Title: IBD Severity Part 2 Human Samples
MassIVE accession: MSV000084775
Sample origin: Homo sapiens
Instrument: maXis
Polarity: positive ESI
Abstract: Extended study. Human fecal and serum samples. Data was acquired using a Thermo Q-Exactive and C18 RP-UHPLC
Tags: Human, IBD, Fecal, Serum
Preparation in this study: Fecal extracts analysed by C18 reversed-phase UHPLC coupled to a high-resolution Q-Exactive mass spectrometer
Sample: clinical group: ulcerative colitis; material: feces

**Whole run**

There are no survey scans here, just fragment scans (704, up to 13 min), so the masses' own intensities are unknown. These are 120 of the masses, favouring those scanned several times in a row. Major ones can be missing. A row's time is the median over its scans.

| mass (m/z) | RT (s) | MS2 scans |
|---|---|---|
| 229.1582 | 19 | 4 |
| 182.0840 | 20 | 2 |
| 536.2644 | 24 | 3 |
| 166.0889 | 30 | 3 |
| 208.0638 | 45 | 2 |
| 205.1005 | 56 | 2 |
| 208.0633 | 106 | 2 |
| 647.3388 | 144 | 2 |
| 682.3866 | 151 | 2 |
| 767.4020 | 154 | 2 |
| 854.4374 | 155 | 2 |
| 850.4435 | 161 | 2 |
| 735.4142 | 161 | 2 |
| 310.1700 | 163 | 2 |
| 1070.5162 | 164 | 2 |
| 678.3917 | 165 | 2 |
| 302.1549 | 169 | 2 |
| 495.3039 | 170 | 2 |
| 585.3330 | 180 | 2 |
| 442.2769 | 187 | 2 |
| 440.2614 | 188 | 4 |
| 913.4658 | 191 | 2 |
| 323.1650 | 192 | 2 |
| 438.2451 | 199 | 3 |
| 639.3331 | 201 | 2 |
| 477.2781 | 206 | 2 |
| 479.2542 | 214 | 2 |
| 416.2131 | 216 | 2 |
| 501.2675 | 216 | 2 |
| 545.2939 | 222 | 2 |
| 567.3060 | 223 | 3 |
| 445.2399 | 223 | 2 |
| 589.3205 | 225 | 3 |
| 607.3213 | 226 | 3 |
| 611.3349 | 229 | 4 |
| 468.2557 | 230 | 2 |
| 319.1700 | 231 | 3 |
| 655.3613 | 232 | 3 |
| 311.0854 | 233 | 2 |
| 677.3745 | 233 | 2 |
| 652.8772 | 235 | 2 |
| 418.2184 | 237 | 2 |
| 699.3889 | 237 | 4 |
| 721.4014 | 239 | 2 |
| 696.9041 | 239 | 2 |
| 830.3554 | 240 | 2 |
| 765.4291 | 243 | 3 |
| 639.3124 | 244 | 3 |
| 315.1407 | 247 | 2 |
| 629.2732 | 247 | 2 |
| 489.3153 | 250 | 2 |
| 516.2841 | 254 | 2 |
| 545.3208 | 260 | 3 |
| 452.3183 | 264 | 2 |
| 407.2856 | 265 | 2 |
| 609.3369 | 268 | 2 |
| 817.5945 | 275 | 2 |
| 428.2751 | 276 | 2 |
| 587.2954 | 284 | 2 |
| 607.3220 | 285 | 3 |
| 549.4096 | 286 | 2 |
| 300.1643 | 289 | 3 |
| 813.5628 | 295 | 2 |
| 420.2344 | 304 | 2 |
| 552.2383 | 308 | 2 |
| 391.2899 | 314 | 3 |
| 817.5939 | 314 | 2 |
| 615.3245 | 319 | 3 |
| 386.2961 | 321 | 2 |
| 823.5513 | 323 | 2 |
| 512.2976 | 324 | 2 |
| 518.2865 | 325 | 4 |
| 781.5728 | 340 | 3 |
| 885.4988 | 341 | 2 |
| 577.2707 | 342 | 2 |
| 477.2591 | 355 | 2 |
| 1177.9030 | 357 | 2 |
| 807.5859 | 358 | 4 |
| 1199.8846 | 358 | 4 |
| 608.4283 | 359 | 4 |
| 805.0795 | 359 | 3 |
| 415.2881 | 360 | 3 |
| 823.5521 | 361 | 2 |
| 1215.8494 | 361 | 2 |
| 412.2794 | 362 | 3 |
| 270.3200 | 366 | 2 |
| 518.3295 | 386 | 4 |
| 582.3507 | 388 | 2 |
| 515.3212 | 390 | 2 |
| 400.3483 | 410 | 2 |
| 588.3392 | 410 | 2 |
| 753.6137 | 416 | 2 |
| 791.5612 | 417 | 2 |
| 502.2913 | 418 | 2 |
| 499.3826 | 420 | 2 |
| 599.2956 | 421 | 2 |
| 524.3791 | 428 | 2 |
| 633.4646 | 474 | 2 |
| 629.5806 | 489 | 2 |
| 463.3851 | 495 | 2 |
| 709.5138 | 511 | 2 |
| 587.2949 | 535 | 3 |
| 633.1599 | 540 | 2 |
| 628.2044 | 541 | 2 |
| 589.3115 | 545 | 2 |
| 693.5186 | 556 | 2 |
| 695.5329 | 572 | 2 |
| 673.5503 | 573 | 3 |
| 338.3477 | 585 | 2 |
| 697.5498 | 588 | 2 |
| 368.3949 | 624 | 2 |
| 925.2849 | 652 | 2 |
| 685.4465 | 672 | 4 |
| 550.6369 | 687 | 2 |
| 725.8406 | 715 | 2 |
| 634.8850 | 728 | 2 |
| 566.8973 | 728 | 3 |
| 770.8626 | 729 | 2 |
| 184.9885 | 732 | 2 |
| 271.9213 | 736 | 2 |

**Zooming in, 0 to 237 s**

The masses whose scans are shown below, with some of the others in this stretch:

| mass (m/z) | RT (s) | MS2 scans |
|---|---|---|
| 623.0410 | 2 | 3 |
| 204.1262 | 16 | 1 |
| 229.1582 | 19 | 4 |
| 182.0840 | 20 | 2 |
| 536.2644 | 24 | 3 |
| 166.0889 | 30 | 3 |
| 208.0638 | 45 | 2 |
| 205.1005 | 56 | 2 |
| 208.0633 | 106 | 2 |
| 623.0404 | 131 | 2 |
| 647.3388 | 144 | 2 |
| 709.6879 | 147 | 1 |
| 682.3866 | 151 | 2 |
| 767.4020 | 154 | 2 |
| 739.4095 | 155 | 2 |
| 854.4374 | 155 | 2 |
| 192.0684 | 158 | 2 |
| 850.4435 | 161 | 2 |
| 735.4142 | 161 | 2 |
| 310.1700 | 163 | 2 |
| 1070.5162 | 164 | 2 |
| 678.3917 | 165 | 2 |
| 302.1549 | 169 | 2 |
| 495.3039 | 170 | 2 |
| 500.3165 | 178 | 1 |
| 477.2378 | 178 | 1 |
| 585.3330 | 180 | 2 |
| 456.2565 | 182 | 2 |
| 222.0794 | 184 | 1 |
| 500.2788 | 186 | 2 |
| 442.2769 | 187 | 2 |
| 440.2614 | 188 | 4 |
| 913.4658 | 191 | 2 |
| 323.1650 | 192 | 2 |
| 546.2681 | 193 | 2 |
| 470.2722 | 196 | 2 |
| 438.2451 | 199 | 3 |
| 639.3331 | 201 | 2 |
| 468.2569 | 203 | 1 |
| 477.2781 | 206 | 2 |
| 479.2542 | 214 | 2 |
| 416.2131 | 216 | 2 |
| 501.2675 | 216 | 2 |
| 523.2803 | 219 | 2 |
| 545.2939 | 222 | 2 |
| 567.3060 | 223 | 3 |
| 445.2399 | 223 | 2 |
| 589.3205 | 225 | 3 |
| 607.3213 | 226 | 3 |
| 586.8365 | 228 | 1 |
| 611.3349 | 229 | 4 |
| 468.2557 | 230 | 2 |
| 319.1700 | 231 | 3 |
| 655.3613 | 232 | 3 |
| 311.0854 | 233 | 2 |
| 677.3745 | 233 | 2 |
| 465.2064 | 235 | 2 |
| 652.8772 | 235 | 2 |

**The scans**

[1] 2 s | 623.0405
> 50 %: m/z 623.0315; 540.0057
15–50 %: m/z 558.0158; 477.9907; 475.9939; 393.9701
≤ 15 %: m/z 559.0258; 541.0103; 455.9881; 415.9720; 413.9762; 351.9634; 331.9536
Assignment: Reads as inorganic or metal-containing ion. A better scan would help confirm this.

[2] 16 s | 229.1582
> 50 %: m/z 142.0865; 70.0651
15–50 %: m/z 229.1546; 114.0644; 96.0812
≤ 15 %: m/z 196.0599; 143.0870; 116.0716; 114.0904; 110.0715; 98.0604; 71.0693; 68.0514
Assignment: Likely formula C11H20N2O3 ([M+H]+, ion C11H21N2O3+).
Peak formulas, by exact mass: 70.0651 C4H8N+ | 96.0812 C6H10N+ | 98.0604 C5H8NO+ | 114.0904 C6H12NO+ | 116.0716 C5H10NO2+ | 142.0865 C7H12NO2+ (loss of C4H9NO) | 229.1546 C11H21N2O3+ precursor

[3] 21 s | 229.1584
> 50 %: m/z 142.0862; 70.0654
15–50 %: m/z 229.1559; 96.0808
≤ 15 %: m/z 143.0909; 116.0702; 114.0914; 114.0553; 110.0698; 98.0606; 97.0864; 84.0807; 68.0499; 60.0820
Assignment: Likely formula C11H20N2O3 ([M+H]+, ion C11H21N2O3+).
Peak formulas, by exact mass: 70.0654 C4H8N+ | 84.0807 C5H10N+ | 96.0808 C6H10N+ | 98.0606 C5H8NO+ | 114.0553 C5H8NO2+ | 114.0914 C6H12NO+ | 116.0702 C5H10NO2+ | 142.0862 C7H12NO2+ (loss of C4H9NO) | 229.1559 C11H21N2O3+ precursor

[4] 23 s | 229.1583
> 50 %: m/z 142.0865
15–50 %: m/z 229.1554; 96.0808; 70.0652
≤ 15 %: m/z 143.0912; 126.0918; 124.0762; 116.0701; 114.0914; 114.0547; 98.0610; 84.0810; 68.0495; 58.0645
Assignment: Likely formula C11H20N2O3 ([M+H]+, ion C11H21N2O3+).
Peak formulas, by exact mass: 70.0652 C4H8N+ | 96.0808 C6H10N+ | 114.0547 C5H8NO2+ | 114.0914 C6H12NO+ | 142.0865 C7H12NO2+ (loss of C4H9NO) | 229.1554 C11H21N2O3+ precursor

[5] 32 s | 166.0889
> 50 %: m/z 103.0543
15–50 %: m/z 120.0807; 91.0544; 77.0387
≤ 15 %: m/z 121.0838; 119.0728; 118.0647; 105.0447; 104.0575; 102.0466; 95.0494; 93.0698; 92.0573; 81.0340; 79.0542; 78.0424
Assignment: Tentatively Phenylalanine, NC(Cc1ccccc1)C(=O)O or a related isomer (C9H11NO2, [M+H]+).
Peak formulas, by exact mass: 77.0387 C6H5+ (loss of C3H7NO2) | 79.0542 C6H7+ (loss of C3H5NO2) | 91.0544 C7H7+ (loss of C2H5NO2) | 93.0698 C7H9+ (loss of C2H3NO2) | 95.0494 C6H7O+ (loss of C3H5NO) | 103.0543 C8H7+ (loss of CH5NO2) | 120.0807 C8H10N+ (loss of CH2O2)
Chance of each structure for C9H11NO2 [M+H]+: Phenylalanine, NC(Cc1ccccc1)C(=O)O 0.36 | something else 0.64

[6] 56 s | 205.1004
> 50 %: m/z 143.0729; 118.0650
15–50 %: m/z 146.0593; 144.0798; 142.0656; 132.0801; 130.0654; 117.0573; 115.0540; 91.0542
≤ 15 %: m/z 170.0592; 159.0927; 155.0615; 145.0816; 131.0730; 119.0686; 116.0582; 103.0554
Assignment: Likely formula C11H12N2O2 ([M+H]+, ion C11H13N2O2+). Likely class: Indoles and derivatives.
Peak formulas, by exact mass: 91.0542 C7H7+ | 115.0540 C9H7+ (loss of C2H6N2O2) | 118.0650 C8H8N+ (loss of C3H5NO2) | 130.0654 C9H8N+ (loss of C2H5NO2) | 132.0801 C9H10N+ (loss of C2H3NO2) | 142.0656 C10H8N+ (loss of CH5NO2) | 144.0798 C10H10N+ (loss of CH3NO2) | 146.0593 C9H8NO+ (loss of C2H5NO) | 170.0592 C11H8NO+ (loss of H2O + NH3)
Chance of each structure for C11H12N2O2 [M+H]+: Tryptophan, NC(Cc1c[nH]c2ccccc12)C(=O)O 0.16 | something else 0.84

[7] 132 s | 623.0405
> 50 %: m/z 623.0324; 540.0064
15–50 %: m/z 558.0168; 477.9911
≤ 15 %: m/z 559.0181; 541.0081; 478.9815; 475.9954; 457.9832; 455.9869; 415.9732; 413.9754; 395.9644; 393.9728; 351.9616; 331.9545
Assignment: Reads as inorganic or metal-containing ion. A better scan would help confirm this.

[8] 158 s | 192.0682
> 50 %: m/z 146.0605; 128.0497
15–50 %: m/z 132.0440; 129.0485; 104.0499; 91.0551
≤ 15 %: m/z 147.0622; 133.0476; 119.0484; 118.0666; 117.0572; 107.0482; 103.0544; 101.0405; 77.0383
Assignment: Likely calcium adduct ion: CaC7H12N4+.

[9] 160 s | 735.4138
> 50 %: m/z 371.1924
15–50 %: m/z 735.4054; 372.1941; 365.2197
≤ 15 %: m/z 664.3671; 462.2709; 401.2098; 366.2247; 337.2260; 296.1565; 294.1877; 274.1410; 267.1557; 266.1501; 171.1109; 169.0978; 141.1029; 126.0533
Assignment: Likely formula C34H54N8O10 ([M+H]+, ion C34H55N8O10+). Likely class: Polypeptides.
Peak formulas, by exact mass: 141.1029 C7H13N2O+ | 169.0978 C8H13N2O2+ | 664.3671 C31H50N7O9+ (loss of C3H5NO) | 735.4054 C34H55N8O10+ precursor
Chance of each structure for C34H54N8O10 [M+H]+: CC(N)C(=O)N1CCCC1C(=O)N1CCCC1C(=O)NC(C(=O)N1CCCC1C(=O)N1CCCC1C(=O)NC(C)C(=O)NC(CO)C(=O)O)C(C)C (in silico) 0.14 | something else 0.86

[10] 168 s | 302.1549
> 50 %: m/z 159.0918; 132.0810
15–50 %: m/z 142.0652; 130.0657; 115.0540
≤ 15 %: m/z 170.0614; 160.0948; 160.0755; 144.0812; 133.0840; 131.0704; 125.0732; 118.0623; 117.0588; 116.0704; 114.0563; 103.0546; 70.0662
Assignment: Likely trp-pro, NC(Cc1c[nH]c2ccccc12)C(=O)N1CCCC1C(=O)O or a close isomer (C16H19N3O3, [M+H]+). Likely class: Carboxylic acids and derivatives.
Peak formulas, by exact mass: 70.0662 C4H8N+ | 115.0540 C9H7+ | 130.0657 C9H8N+ | 132.0810 C9H10N+ | 142.0652 C10H8N+ | 144.0812 C10H10N+ | 159.0918 C10H11N2+ | 160.0755 C10H10NO+

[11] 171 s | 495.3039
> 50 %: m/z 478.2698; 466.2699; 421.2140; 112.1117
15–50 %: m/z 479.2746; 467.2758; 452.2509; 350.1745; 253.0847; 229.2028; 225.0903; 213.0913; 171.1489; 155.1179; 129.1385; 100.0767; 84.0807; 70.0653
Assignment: Likely formula C28H38N4O4 ([M+H]+, ion C28H39N4O4+). Likely class: Macrolactams. A better scan would help confirm this.
Peak formulas, by exact mass: 70.0653 C4H8N+ | 84.0807 C5H10N+ | 100.0767 C5H10NO+ | 112.1117 C7H14N+ | 129.1385 C7H17N2+ | 155.1179 C8H15N2O+ | 171.1489 C9H19N2O+ | 213.0913 C14H13O2+ | 225.0903 C15H13O2+ | 229.2028 C11H25N4O+ | 253.0847 C16H13O3+ | 350.1745 C22H24NO3+ | 421.2140 C25H29N2O4+ (loss of C3H10N2) | 452.2509 C26H34N3O4+ (loss of C2H5N) | 466.2699 C27H36N3O4+ (loss of CH3N) | 478.2698 C28H36N3O4+ (loss of NH3)
Chance of each structure for C28H38N4O4 [M+H]+: O=C1CC2NCCCNCCCCN(CCCN1)C(=O)CCc1ccc(O)c(c1)Oc1ccc2cc1 (in silico) 0.12 | something else 0.88

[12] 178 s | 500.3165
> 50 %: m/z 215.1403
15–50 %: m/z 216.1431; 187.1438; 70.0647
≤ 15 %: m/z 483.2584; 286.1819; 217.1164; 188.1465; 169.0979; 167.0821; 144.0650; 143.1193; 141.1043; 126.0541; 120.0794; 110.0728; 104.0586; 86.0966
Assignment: Likely formula C23H41N5O7 ([M+H]+, ion C23H42N5O7+).
Peak formulas, by exact mass: 70.0647 C4H8N+ | 86.0966 C5H12N+ | 120.0794 C8H10N+ | 126.0541 C6H8NO2+ | 144.0650 C6H10NO3+ | 167.0821 C8H11N2O2+ | 169.0979 C8H13N2O2+ | 187.1438 C9H19N2O2+ | 217.1164 C9H17N2O4+

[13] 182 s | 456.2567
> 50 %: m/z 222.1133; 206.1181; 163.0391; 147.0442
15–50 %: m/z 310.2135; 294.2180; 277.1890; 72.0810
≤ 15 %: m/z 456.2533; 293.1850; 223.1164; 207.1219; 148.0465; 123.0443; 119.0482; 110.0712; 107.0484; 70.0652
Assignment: Likely formula C25H33N3O5 ([M+H]+, ion C25H34N3O5+). A better scan would help confirm this.
Peak formulas, by exact mass: 70.0652 C4H8N+ | 72.0810 C4H10N+ | 107.0484 C7H7O+ | 110.0712 C5H8N3+ | 119.0482 C8H7O+ | 123.0443 C7H7O2+ | 147.0442 C9H7O2+ | 163.0391 C9H7O3+ | 206.1181 C12H16NO2+ | 277.1890 C16H25N2O2+
Chance of each structure for C25H33N3O5 [M+H]+: NCCCCN(CCCNC(=O)CCc1ccc(O)cc1)C(=O)C=Cc1ccc(O)c(O)c1 (in silico) 0.11 | O=C(C=Cc1ccc(O)c(O)c1)NCCCCNCCCNC(=O)CCc1ccc(O)cc1 (in silico) 0.04 | something else 0.85

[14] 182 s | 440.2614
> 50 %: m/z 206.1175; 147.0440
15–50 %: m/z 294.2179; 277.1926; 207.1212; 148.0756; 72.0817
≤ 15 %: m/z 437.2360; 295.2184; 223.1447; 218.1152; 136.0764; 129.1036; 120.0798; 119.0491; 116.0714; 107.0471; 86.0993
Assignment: Likely formula C25H33N3O4 ([M+H]+, ion C25H34N3O4+). A better scan would help confirm this.
Peak formulas, by exact mass: 72.0817 C4H10N+ | 116.0714 C5H10NO2+ | 119.0491 C8H7O+ | 120.0798 C8H10N+ | 136.0764 C8H10NO+ | 147.0440 C9H7O2+ | 148.0756 C9H10NO+ | 206.1175 C12H16NO2+ | 218.1152 C13H16NO2+
Chance of each structure for C25H33N3O4 [M+H]+: O=C(C=Cc1ccc(O)cc1)NCCCCNCCCNC(=O)CCc1ccc(O)cc1 (in silico) 0.09 | NCCCCN(CCCNC(=O)CCc1ccc(O)cc1)C(=O)C=Cc1ccc(O)cc1 (in silico) 0.07 | something else 0.84

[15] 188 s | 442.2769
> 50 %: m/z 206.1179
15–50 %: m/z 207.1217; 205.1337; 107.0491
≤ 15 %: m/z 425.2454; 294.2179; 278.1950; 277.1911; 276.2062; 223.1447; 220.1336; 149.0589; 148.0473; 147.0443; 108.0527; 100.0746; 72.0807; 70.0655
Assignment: Likely formula C25H35N3O4 ([M+H]+, ion C25H36N3O4+). Likely class: Phenols.
Peak formulas, by exact mass: 72.0807 C4H10N+ | 107.0491 C7H7O+ | 147.0443 C9H7O2+ | 149.0589 C9H9O2+ | 205.1337 C12H17N2O+ | 206.1179 C12H16NO2+ | 220.1336 C13H18NO2+ | 276.2062 C16H26N3O+
Chance of each structure for C25H35N3O4 [M+H]+: NCCCCN(CCCNC(=O)CCc1ccc(O)cc1)C(=O)CCc1ccc(O)cc1 (in silico) 0.11 | O=C(CCc1ccc(O)cc1)NCCCCNCCCNC(=O)CCc1ccc(O)cc1 (in silico) 0.05 | something else 0.84

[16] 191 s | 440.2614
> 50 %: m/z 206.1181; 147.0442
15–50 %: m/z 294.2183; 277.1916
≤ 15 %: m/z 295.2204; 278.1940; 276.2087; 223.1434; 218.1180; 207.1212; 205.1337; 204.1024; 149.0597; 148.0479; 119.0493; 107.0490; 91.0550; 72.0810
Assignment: Likely formula C25H33N3O4 ([M+H]+, ion C25H34N3O4+). A better scan would help confirm this.
Peak formulas, by exact mass: 72.0810 C4H10N+ | 107.0490 C7H7O+ | 119.0493 C8H7O+ | 147.0442 C9H7O2+ | 149.0597 C9H9O2+ | 205.1337 C12H17N2O+ | 206.1181 C12H16NO2+ | 218.1180 C13H16NO2+ | 223.1434 C12H19N2O2+
Chance of each structure for C25H33N3O4 [M+H]+: O=C(C=Cc1ccc(O)cc1)NCCCCNCCCNC(=O)CCc1ccc(O)cc1 (in silico) 0.07 | NCCCCN(CCCNC(=O)CCc1ccc(O)cc1)C(=O)C=Cc1ccc(O)cc1 (in silico) 0.06 | something else 0.87

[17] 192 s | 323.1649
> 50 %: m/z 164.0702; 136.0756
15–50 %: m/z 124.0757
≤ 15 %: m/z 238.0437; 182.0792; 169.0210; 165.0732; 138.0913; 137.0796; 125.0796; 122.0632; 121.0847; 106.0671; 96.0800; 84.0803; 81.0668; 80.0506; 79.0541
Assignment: Best ion formula, uncertain: C16H23N2O5+. A better scan would help confirm this.
Peak formulas, by exact mass: 96.0800 C6H10N+ | 124.0757 C7H10NO+ | 136.0756 C8H10NO+ | 164.0702 C9H10NO2+ | 182.0792 C9H12NO3+

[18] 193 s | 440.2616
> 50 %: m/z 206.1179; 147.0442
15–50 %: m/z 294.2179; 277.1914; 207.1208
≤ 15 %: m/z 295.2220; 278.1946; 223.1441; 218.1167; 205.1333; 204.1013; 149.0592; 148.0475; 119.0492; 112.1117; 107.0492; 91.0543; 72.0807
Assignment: Likely formula C25H33N3O4 ([M+H]+, ion C25H34N3O4+). A better scan would help confirm this.
Peak formulas, by exact mass: 72.0807 C4H10N+ | 107.0492 C7H7O+ | 119.0492 C8H7O+ | 147.0442 C9H7O2+ | 205.1333 C12H17N2O+ | 206.1179 C12H16NO2+ | 218.1167 C13H16NO2+ | 223.1441 C12H19N2O2+
Chance of each structure for C25H33N3O4 [M+H]+: O=C(C=Cc1ccc(O)cc1)NCCCCNCCCNC(=O)CCc1ccc(O)cc1 (in silico) 0.08 | NCCCCN(CCCNC(=O)CCc1ccc(O)cc1)C(=O)C=Cc1ccc(O)cc1 (in silico) 0.07 | something else 0.85

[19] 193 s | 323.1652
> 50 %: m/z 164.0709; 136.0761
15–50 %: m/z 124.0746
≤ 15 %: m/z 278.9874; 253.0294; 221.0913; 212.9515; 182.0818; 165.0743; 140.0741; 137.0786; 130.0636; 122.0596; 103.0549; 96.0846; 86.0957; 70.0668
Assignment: Best ion formula, uncertain: C16H23N2O5+. A better scan would help confirm this.
Peak formulas, by exact mass: 86.0957 C5H12N+ | 122.0596 C7H8NO+ | 124.0746 C7H10NO+ | 136.0761 C8H10NO+ | 164.0709 C9H10NO2+

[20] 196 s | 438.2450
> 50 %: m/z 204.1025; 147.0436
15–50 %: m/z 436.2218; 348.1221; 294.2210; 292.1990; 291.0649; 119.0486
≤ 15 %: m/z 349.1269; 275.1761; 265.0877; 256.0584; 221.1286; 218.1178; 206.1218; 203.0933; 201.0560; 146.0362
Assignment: Tentatively Dicoumaroyl Spermidine, O=C(C=Cc1ccc(O)cc1)NCCCCNCCCNC(=O)C=Cc1ccc(O)cc1 or a related isomer (C25H31N3O4, [M+H]+). A better scan would help confirm this.
Peak formulas, by exact mass: 119.0486 C8H7O+ | 147.0436 C9H7O2+ | 204.1025 C12H14NO2+ | 218.1178 C13H16NO2+ | 256.0584 C14H10NO4+ | 292.1990 C16H26N3O2+ | 294.2210 C21H28N+
Chance of each structure for C25H31N3O4 [M+H]+: Dicoumaroyl Spermidine, O=C(C=Cc1ccc(O)cc1)NCCCCNCCCNC(=O)C=Cc1ccc(O)cc1 0.43 | O=C1CC(c2ccc(O)cc2)NCCCN(C(=O)C=Cc2ccc(O)cc2)CCCCN1 0.07 | O=C1CC(c2ccc(O)cc2)NCCCCN(C(=O)C=Cc2ccc(O)cc2)CCCN1 (in silico) 0.03 | something else 0.47

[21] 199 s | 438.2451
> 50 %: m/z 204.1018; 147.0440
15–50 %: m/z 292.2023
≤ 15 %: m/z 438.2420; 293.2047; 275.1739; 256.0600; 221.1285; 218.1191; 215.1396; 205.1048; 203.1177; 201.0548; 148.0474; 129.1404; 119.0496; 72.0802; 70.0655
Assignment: Tentatively Dicoumaroyl Spermidine, O=C(C=Cc1ccc(O)cc1)NCCCCNCCCNC(=O)C=Cc1ccc(O)cc1 (C25H31N3O4, [M+H]+).
Peak formulas, by exact mass: 119.0496 C8H7O+ | 147.0440 C9H7O2+ | 203.1177 C12H15N2O+ | 204.1018 C12H14NO2+ | 221.1285 C12H17N2O2+ | 275.1739 C16H23N2O2+
Chance of each structure for C25H31N3O4 [M+H]+: Dicoumaroyl Spermidine, O=C(C=Cc1ccc(O)cc1)NCCCCNCCCNC(=O)C=Cc1ccc(O)cc1 0.51 | O=C1CC(c2ccc(O)cc2)NCCCN(C(=O)C=Cc2ccc(O)cc2)CCCCN1 0.09 | O=C1CC(c2ccc(O)cc2)NCCCCN(C(=O)C=Cc2ccc(O)cc2)CCCN1 (in silico) 0.03 | something else 0.37

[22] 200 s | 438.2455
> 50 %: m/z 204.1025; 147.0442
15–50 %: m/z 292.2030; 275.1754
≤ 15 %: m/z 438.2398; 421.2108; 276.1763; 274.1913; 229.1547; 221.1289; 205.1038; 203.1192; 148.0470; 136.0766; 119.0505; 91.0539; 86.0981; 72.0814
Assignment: Tentatively Dicoumaroyl Spermidine, O=C(C=Cc1ccc(O)cc1)NCCCCNCCCNC(=O)C=Cc1ccc(O)cc1 (C25H31N3O4, [M+H]+).
Peak formulas, by exact mass: 72.0814 C4H10N+ | 91.0539 C7H7+ | 136.0766 C8H10NO+ | 147.0442 C9H7O2+ | 204.1025 C12H14NO2+ | 438.2398 C25H32N3O4+ precursor
Chance of each structure for C25H31N3O4 [M+H]+: Dicoumaroyl Spermidine, O=C(C=Cc1ccc(O)cc1)NCCCCNCCCNC(=O)C=Cc1ccc(O)cc1 0.51 | O=C1CC(c2ccc(O)cc2)NCCCN(C(=O)C=Cc2ccc(O)cc2)CCCCN1 0.09 | O=C1CC(c2ccc(O)cc2)NCCCCN(C(=O)C=Cc2ccc(O)cc2)CCCN1 (in silico) 0.03 | something else 0.37

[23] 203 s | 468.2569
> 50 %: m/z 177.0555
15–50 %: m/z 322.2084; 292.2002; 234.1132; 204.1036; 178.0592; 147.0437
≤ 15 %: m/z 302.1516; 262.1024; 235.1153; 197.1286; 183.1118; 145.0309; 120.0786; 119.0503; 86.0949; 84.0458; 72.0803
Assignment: Tentatively COc1cc(C=CC(=O)NCCCN(CCCCN)C(=O)C=Cc2ccc(O)cc2)ccc1O or a related isomer (C26H33N3O5, [M+H]+).
Peak formulas, by exact mass: 72.0803 C4H10N+ | 84.0458 C4H6NO+ | 86.0949 C5H12N+ | 119.0503 C8H7O+ | 120.0786 C8H10N+ | 147.0437 C9H7O2+ | 177.0555 C10H9O3+ | 183.1118 C9H15N2O2+ | 197.1286 C10H17N2O2+ | 234.1132 C13H16NO3+ | 292.2002 C16H26N3O2+ | 322.2084 C17H28N3O3+
Chance of each structure for C26H33N3O5 [M+H]+: COc1cc(C=CC(=O)NCCCN(CCCCN)C(=O)C=Cc2ccc(O)cc2)ccc1O 0.14 | COc1cc(C=CC(=O)N(CCCCN)CCCNC(=O)C=Cc2ccc(O)cc2)ccc1O 0.09 | COc1cc(C=CC(=O)NCCCNCCCCNC(=O)C=Cc2ccc(O)cc2)ccc1O 0.04 | COc1cc(C=CC(=O)N(CCCN)CCCCNC(=O)C=Cc2ccc(O)cc2)ccc1O 0.03 | COc1cc(C=CC(=O)NCCCCNCCCNC(=O)C=Cc2ccc(O)cc2)ccc1O 0.03 | something else 0.67

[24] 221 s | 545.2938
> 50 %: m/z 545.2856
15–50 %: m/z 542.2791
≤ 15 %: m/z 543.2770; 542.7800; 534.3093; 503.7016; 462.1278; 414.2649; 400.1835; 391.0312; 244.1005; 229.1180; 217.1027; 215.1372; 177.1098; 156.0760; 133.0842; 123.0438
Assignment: Best ion formula, uncertain: C38H38N2Na+. Another ion of the same compound would help confirm this.

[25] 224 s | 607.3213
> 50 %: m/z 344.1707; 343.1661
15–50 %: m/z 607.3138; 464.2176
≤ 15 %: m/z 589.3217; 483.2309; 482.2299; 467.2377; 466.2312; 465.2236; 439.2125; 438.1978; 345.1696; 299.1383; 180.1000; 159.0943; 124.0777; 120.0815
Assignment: Likely formula C33H42N4O7 ([M+H]+, ion C33H43N4O7+). Likely class: Tetrapyrroles and derivatives.
Peak formulas, by exact mass: 120.0815 C8H10N+ | 180.1000 C10H14NO2+ | 438.1978 C24H28N3O5+ | 467.2377 C28H35O6+ | 607.3138 C33H43N4O7+ precursor

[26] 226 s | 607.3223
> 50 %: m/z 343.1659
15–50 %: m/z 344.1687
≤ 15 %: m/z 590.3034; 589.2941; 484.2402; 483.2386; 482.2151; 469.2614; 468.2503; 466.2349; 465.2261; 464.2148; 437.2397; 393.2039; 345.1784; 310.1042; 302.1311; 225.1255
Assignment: Likely formula C33H42N4O7 ([M+H]+, ion C33H43N4O7+). Likely class: Tetrapyrroles and derivatives. A better scan would help confirm this.
Peak formulas, by exact mass: 302.1311 C12H20N3O6+ | 465.2261 C28H33O6+ | 483.2386 C28H35O7+ | 589.2941 C33H41N4O6+ (loss of H2O)

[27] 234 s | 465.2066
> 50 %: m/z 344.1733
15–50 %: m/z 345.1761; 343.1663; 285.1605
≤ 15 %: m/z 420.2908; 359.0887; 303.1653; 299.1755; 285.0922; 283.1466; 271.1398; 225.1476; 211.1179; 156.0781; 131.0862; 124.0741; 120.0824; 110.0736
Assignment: Likely formula C24H30N2O6 ([M+Na]+, ion C24H30N2NaO6+). Likely class: Cinnamic acids and derivatives. Another ion of the same compound would help confirm this.

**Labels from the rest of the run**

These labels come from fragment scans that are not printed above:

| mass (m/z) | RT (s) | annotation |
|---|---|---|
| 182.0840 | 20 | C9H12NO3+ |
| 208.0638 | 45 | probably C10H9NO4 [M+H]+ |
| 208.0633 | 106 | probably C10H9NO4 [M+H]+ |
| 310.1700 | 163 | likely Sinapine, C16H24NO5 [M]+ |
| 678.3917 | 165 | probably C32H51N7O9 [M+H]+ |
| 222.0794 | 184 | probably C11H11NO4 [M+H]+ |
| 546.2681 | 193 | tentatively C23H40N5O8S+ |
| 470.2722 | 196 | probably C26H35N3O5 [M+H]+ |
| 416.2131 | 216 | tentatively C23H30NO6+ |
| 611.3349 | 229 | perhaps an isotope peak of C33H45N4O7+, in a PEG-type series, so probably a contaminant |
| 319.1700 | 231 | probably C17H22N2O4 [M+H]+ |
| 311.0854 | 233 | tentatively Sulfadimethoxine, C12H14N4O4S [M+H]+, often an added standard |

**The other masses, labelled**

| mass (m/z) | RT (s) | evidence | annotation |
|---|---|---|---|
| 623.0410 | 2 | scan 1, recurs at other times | probably an inorganic or metal-containing ion (perhaps background, or a peak's tail) |
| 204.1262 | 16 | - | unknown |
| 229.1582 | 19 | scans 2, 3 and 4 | probably C11H20N2O3 [M+H]+ |
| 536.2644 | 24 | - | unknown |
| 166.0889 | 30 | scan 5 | tentatively Phenylalanine or an isomer, C9H11NO2 [M+H]+ |
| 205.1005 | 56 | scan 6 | probably C11H12N2O2 [M+H]+ |
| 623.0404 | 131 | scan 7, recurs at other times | probably an inorganic or metal-containing ion (perhaps background, or a peak's tail) |
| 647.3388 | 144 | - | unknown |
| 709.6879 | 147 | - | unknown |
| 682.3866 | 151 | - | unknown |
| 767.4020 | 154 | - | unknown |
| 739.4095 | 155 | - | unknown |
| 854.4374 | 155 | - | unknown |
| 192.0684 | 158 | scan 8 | probably a calcium adduct ion |
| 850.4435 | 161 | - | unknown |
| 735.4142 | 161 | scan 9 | probably C34H54N8O10 [M+H]+ |
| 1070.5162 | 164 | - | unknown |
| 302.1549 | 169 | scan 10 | likely trp-pro or an isomer, C16H19N3O3 [M+H]+ |
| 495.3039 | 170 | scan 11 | probably C28H38N4O4 [M+H]+ |
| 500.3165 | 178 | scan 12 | probably C23H41N5O7 [M+H]+ |
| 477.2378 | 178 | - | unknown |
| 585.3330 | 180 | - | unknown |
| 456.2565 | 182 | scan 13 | probably C25H33N3O5 [M+H]+ |
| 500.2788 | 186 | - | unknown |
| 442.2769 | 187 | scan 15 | probably C25H35N3O4 [M+H]+ |
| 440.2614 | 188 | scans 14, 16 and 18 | probably C25H33N3O4 [M+H]+ |
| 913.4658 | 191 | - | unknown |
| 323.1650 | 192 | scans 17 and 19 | tentatively C16H23N2O5+ |
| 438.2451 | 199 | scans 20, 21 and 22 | tentatively Dicoumaroyl Spermidine or an isomer, C25H31N3O4 [M+H]+ |
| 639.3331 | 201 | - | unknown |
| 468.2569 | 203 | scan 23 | tentatively COc1cc(C=CC(=O)NCCCN(CCCCN)C(=O)C=Cc2ccc(O)cc2)ccc1O or an isomer, C26H33N3O5 [M+H]+ |
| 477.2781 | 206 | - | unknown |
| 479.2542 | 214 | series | probably an ethoxylated polymer, in a series with steps of C2H4O |
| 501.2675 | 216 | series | probably an ethoxylated polymer, in a series with steps of C2H4O |
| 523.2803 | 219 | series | probably an ethoxylated polymer, in a series with steps of C2H4O |
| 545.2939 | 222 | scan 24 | tentatively C38H38N2Na+ |
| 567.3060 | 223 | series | probably an ethoxylated polymer, in a series with steps of C2H4O |
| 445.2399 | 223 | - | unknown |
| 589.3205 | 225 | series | probably an ethoxylated polymer, in a series with steps of C2H4O |
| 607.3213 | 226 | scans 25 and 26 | probably C33H42N4O7 [M+H]+ |
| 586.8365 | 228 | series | probably an ethoxylated polymer, in a series with steps of C2H4O |
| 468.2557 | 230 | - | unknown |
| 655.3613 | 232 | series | probably an ethoxylated polymer, in a series with steps of C2H4O |
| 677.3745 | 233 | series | probably an ethoxylated polymer, in a series with steps of C2H4O |
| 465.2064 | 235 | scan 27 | probably C24H30N2O6 [M+Na]+ |
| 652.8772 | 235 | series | probably an ethoxylated polymer, in a series with steps of C2H4O |